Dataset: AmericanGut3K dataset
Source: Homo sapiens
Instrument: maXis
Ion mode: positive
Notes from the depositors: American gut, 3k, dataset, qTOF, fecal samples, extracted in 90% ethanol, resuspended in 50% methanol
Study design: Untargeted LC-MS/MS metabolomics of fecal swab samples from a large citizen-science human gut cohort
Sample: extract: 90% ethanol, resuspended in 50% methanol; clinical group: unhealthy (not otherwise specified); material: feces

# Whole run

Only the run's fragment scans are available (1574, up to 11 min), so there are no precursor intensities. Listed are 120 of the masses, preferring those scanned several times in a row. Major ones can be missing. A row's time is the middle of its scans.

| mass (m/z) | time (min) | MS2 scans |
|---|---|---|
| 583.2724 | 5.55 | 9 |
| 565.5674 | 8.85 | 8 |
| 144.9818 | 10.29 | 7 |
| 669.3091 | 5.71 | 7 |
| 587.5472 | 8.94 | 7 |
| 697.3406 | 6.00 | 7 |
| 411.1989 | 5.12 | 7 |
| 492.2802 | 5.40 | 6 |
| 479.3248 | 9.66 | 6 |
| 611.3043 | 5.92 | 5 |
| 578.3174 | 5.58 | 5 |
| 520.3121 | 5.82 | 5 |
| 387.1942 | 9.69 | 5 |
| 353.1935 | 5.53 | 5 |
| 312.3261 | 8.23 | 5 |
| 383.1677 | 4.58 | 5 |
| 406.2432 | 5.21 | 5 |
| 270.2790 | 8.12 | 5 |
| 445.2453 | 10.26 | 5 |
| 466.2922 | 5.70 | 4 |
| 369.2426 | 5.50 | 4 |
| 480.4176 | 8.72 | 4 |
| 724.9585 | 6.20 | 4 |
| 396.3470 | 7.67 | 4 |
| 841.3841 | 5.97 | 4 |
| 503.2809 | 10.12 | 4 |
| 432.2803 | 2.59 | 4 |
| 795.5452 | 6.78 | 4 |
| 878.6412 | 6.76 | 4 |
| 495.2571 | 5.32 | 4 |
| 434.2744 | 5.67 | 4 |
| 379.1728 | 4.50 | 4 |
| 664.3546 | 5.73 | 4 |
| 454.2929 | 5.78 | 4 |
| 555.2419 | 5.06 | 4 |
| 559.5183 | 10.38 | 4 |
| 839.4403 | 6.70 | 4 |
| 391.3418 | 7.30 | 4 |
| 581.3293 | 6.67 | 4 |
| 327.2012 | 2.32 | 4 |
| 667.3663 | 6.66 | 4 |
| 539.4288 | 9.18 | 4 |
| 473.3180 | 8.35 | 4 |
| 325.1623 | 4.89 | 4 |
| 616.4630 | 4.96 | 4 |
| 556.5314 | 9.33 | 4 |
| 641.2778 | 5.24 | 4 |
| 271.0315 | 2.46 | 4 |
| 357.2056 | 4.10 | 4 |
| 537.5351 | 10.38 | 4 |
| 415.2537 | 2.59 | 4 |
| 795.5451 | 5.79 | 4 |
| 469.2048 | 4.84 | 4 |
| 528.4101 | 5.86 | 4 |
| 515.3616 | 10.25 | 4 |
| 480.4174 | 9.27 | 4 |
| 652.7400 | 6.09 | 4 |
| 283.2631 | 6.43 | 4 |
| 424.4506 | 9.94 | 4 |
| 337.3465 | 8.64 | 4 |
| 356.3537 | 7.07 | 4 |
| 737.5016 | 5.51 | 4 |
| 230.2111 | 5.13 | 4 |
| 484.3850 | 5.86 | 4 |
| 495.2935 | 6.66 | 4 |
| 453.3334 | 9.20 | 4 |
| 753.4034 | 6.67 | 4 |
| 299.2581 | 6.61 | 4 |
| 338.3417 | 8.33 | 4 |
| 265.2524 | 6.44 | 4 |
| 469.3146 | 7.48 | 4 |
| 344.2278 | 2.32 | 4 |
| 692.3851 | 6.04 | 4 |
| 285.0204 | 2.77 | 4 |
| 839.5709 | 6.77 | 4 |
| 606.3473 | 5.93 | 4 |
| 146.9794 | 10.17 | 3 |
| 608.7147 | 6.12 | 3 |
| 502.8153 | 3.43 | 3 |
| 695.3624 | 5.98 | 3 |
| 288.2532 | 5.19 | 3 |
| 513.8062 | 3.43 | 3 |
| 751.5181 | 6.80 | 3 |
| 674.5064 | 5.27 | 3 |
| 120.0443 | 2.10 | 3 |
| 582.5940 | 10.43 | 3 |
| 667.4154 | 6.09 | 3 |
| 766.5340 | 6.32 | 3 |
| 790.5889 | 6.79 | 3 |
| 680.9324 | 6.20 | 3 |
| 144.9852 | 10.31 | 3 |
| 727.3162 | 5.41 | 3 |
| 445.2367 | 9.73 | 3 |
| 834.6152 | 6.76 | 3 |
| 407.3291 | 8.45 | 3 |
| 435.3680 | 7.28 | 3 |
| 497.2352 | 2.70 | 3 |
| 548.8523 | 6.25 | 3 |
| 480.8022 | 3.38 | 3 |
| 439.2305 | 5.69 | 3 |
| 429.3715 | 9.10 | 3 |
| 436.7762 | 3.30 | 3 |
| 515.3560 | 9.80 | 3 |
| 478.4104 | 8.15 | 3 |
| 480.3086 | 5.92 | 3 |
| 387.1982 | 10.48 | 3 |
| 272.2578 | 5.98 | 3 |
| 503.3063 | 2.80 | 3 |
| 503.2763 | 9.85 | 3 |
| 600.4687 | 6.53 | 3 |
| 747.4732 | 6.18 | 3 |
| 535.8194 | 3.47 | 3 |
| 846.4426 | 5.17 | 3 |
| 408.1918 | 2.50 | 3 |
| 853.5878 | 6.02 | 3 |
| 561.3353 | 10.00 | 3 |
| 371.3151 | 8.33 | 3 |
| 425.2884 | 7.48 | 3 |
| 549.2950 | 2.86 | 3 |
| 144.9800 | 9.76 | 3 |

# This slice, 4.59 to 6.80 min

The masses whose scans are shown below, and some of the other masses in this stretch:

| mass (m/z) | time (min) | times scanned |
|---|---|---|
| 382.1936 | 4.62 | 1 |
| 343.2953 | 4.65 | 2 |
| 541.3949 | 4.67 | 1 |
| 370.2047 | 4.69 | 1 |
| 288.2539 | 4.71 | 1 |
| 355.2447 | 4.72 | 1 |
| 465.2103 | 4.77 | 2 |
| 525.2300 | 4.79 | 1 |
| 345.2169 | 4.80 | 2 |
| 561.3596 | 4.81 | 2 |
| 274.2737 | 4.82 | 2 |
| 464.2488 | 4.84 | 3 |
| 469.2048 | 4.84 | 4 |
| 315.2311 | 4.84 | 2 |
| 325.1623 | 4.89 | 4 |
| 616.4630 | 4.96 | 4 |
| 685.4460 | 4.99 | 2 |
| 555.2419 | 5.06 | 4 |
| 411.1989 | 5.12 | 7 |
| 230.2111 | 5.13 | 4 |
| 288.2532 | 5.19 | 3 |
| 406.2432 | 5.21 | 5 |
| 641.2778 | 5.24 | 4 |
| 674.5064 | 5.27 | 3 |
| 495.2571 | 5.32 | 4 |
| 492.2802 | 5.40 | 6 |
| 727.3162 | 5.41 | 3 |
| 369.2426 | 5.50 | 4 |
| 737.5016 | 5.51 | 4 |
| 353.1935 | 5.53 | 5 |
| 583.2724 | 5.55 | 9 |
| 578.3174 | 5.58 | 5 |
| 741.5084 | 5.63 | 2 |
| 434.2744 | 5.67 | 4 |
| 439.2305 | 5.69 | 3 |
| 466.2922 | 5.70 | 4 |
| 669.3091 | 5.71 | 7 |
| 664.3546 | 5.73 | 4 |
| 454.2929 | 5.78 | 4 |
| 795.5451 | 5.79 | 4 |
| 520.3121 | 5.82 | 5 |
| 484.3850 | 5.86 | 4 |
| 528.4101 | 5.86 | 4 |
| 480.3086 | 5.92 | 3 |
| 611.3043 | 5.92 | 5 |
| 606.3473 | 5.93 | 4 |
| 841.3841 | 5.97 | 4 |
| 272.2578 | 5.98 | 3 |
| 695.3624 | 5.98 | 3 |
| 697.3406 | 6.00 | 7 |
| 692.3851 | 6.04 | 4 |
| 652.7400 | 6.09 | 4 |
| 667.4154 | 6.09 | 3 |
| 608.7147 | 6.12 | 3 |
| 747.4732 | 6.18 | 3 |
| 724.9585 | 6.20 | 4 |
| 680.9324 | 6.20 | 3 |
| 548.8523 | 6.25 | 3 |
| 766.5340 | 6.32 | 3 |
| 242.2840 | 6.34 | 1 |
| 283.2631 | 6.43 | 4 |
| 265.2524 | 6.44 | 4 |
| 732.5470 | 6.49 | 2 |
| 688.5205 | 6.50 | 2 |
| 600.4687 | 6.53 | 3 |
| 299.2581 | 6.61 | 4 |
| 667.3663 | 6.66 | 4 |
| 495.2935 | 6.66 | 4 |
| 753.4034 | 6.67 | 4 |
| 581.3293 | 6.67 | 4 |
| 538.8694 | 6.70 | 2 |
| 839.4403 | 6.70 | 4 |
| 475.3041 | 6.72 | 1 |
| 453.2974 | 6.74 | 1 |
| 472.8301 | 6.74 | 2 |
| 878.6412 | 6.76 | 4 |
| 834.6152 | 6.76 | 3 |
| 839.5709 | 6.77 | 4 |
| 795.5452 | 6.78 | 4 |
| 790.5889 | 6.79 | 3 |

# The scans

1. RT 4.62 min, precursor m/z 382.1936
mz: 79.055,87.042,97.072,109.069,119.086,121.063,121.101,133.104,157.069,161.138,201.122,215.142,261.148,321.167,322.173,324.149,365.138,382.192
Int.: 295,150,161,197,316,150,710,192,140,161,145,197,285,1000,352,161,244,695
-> Fragments with one fitting formula: 121.101 C9H13+, 119.086 C9H11+, 79.055 C6H7+. Formula: undetermined. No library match.

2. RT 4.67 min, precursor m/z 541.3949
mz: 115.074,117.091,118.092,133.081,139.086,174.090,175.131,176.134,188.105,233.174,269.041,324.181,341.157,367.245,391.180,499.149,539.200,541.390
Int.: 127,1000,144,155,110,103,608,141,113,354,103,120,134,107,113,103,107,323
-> Ion formula C27H57O10+; adduct and structure open. A better scan would help confirm this.

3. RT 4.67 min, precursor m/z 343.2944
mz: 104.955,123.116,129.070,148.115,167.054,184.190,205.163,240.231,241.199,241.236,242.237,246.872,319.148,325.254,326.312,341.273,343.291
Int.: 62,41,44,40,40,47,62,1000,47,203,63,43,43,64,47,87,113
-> Ion formula probably C19H39N2O3+. Estimated probability 0.90. Class: Carboxylic acids and derivatives.

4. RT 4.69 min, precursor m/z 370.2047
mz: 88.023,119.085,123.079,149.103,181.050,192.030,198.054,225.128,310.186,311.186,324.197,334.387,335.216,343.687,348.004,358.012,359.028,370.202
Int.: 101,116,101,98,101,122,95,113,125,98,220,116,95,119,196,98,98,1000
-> Losses from the precursor: CH2O2 to 324.197. Ion formula probably C19H32NO4S+.

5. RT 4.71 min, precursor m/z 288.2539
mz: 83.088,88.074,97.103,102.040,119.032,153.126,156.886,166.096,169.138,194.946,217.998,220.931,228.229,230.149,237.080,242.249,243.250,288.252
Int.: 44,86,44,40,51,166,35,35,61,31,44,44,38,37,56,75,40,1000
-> Losses from the precursor: CH2O2 to 242.249. Ion formula C16H34NO3+; adduct and structure open.

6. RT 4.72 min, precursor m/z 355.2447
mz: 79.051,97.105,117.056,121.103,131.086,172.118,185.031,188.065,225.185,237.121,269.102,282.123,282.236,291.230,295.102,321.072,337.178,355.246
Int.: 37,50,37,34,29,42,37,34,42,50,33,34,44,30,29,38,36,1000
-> Ion formula probably C18H36NaO5+. This ion alone may not settle the call.

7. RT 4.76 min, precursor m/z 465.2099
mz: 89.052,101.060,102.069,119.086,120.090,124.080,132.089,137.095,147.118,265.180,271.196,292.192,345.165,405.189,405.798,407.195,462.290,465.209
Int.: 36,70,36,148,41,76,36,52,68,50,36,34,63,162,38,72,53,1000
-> Losses from the precursor: C2H4O2 to 405.189. Ion formula probably C22H34NaO9+. A better scan would help confirm this.

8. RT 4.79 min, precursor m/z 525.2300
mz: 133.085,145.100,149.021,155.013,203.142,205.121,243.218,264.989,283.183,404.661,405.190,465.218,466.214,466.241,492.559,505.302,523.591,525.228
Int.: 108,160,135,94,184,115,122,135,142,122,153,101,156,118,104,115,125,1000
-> Ion formula probably C24H38NaO11+. A better scan would help confirm this.

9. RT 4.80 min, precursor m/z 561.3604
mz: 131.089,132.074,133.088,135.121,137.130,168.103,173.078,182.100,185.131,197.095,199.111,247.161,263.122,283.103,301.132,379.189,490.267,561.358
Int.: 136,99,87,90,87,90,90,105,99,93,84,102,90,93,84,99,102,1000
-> Ion formula probably C27H54NaO10+. This ion alone may not settle the call.

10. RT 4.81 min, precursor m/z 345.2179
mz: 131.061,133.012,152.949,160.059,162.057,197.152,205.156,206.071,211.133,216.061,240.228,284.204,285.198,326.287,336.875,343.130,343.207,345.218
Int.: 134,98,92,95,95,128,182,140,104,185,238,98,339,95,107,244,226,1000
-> Ion formula probably C20H29N2O3+. A better scan would help confirm this.

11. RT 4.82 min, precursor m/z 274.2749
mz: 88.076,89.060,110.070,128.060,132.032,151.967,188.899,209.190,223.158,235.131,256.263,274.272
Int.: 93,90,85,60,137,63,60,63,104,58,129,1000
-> Losses from the precursor: H2O to 256.263. Ion formula probably C16H36NO2+.

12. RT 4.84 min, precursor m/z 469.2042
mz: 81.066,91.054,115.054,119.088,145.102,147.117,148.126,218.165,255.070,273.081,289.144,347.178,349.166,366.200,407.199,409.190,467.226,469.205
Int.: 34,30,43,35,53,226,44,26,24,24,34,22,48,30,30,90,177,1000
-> Ion formula probably C21H34NaO10+. A better scan would help confirm this. Estimated probability 0.82.

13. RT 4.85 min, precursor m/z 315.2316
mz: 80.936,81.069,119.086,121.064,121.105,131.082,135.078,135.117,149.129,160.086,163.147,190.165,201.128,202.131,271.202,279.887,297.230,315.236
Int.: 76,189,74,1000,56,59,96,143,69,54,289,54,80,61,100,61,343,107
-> C21H31O2+; most likely C21H30O2 as [M+H]+. No structure assigned. Estimated probability 0.84.
Chance of each structure for C21H30O2 [M+H]+: CCC1(O)CCC2C3CCC4=CC(=O)C=CC4(C)C3CCC21C 14%; 17beta-Hydroxy-7alpha,17-dimethylandrosta-1,4-dien-3-one, CC1CC2=CC(=O)C=CC2(C)C2CCC3(C)C(CCC3(C)O)C12 13%; CC12C=CC(=O)C=C1CCC1C2CCC2(C)C(CCO)CCC12 (in silico) 4%; CC(O)C1CCC2C3CCC4=CC(=O)C=CC4(C)C3CCC12C (in silico) 3%; other 66%

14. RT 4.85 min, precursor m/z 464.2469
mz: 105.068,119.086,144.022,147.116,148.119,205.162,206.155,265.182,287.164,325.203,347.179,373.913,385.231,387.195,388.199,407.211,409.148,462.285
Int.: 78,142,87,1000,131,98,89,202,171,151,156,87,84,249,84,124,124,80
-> Ion formula probably C21H38NO10+. A better scan would help confirm this. Estimated probability 0.81.

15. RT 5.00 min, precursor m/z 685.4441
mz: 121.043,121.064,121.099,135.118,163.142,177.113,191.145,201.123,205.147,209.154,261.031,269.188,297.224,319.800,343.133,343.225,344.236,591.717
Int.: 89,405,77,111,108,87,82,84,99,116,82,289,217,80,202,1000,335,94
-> Ion formula C44H61O6+; adduct and structure open. A better scan would help confirm this. Estimated probability 0.91.

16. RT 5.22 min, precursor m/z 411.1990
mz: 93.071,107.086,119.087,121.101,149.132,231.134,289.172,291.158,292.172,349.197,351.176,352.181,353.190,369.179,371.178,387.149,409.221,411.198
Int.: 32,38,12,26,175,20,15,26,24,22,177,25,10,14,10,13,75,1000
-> C19H32NaO8+; most likely C19H32O8 as [M+Na]+. No structure assigned. Estimated probability 0.96. Class: Carboxylic acids and derivatives.

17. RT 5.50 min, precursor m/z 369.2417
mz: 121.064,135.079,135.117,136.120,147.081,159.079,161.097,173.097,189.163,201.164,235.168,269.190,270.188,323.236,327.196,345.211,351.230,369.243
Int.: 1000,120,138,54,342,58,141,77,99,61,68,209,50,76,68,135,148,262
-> Ion formula C24H33O3+; adduct and structure open. Estimated probability 1.00. Class: Steroids and steroid derivatives.

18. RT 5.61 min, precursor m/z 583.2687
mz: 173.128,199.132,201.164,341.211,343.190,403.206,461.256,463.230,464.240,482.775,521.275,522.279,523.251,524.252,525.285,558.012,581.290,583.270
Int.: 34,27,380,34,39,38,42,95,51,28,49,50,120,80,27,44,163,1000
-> Losses from the precursor: C6H12O6 to 403.206. Ion formula probably C27H44NaO12+. A better scan would help confirm this. Estimated probability 0.76.

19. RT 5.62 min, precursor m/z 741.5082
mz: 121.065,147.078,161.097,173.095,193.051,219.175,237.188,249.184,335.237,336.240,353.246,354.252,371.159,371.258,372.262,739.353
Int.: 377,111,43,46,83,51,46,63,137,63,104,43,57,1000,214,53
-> Ion formula C48H69O6+; adduct and structure open. Estimated probability 0.99. Class: Steroids and steroid derivatives.

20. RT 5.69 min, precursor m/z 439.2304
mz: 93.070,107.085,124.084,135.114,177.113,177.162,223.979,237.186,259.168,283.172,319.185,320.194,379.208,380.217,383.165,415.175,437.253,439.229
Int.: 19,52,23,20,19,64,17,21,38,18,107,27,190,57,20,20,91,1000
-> C21H36NaO8+; most likely C21H36O8 as [M+Na]+. No structure assigned. Estimated probability 0.94.

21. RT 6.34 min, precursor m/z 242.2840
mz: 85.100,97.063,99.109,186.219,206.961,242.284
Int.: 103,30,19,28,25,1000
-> Ion formula C16H36N+; adduct and structure open. Estimated probability 1.00.

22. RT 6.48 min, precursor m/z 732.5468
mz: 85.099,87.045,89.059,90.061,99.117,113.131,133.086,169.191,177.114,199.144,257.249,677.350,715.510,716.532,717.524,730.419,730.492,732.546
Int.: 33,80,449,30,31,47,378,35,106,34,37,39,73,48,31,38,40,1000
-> Ion formula C36H78NO13+; adduct and structure open. Estimated probability 0.98. Class: Organooxygen compounds.

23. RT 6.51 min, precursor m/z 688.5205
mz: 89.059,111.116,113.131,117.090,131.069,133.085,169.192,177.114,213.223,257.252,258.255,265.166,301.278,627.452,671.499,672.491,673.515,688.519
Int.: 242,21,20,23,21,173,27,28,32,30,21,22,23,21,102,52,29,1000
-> Ion formula C34H74NO12+; adduct and structure open. Estimated probability 0.95.

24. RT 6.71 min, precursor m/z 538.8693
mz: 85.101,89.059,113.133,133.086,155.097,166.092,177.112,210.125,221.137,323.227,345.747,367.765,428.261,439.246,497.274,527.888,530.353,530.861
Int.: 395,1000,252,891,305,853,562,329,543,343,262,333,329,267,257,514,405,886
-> Fragments with one fitting formula: 113.133 C8H17+, 89.059 C4H9O2+, 85.101 C6H13+. Commonly read as 89.059 (polyethylene glycol unit), though other structures fit. Formula: undetermined. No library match.

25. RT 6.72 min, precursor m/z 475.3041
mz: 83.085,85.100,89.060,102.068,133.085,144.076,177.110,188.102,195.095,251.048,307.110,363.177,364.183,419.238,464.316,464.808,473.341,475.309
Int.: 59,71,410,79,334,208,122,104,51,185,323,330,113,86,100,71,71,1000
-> Fragments with one fitting formula: 89.060 C4H9O2+, 83.085 C6H11+. Commonly read as 89.060 (polyethylene glycol unit), though other structures fit. Formula: undetermined. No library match.

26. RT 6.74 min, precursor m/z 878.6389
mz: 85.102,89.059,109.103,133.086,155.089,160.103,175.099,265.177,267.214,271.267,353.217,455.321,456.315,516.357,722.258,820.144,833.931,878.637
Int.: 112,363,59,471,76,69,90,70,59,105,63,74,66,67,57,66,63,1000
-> Ion formula probably C43H92NO16+. A better scan would help confirm this. Estimated probability 0.73.
Chance of each structure for C43H88O16 [M+NH4]+: CCCCCCCCCCCCCOCCOCCOCCOCCOCCOCCOCCOCCOCCOCCOCCOCCOCCOCCOCCO 24%; CC(C)CCCCCCCCCCOCCOCCOCCOCCOCCOCCOCCOCCOCCOCCOCCOCCOCCOCCOCCO 3%; other 73%

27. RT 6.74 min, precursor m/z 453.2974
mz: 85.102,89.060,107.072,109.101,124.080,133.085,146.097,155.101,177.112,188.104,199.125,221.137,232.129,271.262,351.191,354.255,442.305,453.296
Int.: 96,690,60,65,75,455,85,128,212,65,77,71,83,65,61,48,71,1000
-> Fragments with one fitting formula: 109.101 C8H13+, 89.060 C4H9O2+, 85.102 C6H13+. Commonly read as 89.060 (polyethylene glycol unit), though other structures fit. Formula: undetermined. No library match.

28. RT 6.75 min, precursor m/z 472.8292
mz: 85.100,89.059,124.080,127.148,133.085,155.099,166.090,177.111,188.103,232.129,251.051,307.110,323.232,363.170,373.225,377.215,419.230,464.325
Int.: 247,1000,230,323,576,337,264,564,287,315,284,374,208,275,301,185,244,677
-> Fragments with one fitting formula: 127.148 C9H19+, 89.059 C4H9O2+, 85.100 C6H13+. Commonly read as 89.059 (polyethylene glycol unit), though other structures fit. Formula: undetermined. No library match.

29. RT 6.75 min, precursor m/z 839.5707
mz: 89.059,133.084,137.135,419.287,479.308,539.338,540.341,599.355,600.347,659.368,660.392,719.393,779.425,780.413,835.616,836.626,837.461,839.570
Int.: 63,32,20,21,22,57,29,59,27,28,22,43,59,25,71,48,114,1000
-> Ion formula probably C41H84NaO15+. This ion alone may not settle the call.

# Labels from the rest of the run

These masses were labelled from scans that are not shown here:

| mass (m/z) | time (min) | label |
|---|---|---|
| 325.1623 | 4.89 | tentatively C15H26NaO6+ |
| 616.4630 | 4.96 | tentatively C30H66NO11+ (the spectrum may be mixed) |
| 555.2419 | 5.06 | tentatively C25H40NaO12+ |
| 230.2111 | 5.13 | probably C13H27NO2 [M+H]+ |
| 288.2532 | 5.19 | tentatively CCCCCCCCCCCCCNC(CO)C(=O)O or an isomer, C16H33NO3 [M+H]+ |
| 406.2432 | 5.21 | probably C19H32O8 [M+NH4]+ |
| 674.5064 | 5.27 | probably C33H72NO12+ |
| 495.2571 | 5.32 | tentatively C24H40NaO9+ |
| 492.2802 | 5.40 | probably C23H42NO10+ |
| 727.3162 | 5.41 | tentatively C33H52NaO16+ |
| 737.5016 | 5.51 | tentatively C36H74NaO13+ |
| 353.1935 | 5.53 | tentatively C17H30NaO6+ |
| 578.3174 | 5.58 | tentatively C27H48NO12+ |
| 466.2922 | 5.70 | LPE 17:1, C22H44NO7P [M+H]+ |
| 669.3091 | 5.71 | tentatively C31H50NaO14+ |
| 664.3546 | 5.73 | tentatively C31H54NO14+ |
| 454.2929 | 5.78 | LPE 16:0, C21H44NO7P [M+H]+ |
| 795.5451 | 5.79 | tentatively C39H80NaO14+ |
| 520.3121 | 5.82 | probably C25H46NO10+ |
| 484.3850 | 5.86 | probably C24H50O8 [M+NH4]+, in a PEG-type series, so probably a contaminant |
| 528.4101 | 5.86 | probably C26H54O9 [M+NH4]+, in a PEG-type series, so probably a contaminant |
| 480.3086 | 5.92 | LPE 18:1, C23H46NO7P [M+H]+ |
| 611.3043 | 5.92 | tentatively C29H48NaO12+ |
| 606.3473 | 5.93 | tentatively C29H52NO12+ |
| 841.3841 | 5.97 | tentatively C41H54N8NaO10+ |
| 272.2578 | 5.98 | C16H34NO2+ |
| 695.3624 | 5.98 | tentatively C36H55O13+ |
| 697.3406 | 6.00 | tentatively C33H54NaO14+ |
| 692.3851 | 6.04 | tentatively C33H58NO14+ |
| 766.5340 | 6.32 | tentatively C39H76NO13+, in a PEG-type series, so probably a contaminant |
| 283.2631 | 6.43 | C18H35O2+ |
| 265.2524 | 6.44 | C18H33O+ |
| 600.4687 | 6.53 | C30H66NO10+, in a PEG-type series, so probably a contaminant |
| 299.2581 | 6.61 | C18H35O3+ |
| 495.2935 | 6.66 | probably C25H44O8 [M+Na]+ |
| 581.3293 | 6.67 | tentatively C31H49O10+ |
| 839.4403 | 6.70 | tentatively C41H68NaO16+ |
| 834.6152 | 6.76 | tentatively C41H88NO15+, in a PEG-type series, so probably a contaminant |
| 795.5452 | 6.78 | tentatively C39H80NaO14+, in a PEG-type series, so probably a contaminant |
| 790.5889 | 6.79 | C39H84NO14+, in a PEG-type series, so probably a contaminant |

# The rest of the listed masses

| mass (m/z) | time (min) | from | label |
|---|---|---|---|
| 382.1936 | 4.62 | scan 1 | no label |
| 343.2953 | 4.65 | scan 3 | tentatively C19H39N2O3+ |
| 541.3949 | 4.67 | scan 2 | probably C27H57O10+ |
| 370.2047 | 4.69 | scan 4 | tentatively C19H32NO4S+ |
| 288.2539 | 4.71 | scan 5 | probably C16H34NO3+ |
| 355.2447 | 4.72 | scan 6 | tentatively C18H36NaO5+ |
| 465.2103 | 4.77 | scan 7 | tentatively C22H34NaO9+ |
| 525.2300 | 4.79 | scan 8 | tentatively C24H38NaO11+ |
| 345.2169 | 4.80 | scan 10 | tentatively C20H29N2O3+ |
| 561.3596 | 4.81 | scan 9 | tentatively C27H54NaO10+ |
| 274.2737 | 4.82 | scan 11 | tentatively C16H36NO2+ |
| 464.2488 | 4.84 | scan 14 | tentatively C21H38NO10+ |
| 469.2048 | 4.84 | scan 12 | tentatively C21H34NaO10+ |
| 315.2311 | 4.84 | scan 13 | probably C21H30O2 [M+H]+ |
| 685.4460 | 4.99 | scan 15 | probably C44H61O6+ |
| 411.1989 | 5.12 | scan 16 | probably C19H32O8 [M+Na]+ |
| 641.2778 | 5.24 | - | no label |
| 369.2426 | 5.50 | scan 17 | C24H33O3+ |
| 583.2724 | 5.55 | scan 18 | tentatively C27H44NaO12+ |
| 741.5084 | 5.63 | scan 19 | C48H69O6+ |
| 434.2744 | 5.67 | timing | probably [M+NH4]+ of the molecule that gives 439.2305 (C21H36O8) |
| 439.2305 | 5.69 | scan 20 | probably C21H36O8 [M+Na]+ |
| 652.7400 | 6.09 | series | likely an ethoxylated polymer, in a series 44.026 Da apart in neutral mass |
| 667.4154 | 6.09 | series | likely an ethoxylated polymer, in a series 44.026 Da apart in neutral mass |
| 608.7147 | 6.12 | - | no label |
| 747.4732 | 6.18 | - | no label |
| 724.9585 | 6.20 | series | likely an ethoxylated polymer, in a series 44.026 Da apart in neutral mass |
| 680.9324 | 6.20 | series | likely an ethoxylated polymer, in a series 44.026 Da apart in neutral mass |
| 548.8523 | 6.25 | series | likely an ethoxylated polymer, in a series 44.026 Da apart in neutral mass |
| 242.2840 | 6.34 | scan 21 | C16H36N+ |
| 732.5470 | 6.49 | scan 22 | C36H78NO13+, in a PEG-type series, so probably a contaminant |
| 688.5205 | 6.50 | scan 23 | C34H74NO12+, in a PEG-type series, so probably a contaminant |
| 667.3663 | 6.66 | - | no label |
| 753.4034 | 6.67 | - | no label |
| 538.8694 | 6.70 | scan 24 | no label |
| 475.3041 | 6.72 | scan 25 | no label |
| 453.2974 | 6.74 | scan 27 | no label |
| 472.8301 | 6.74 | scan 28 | no label |
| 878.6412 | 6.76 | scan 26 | tentatively C43H92NO16+, in a PEG-type series, so probably a contaminant |
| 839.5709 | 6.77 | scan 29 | tentatively C41H84NaO15+, in a PEG-type series, so probably a contaminant |

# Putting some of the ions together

- At 5.69 min, 2 masses probably come from one molecule, C21H36O8: 439.2305 [M+Na]+ and 434.2744 [M+NH4]+.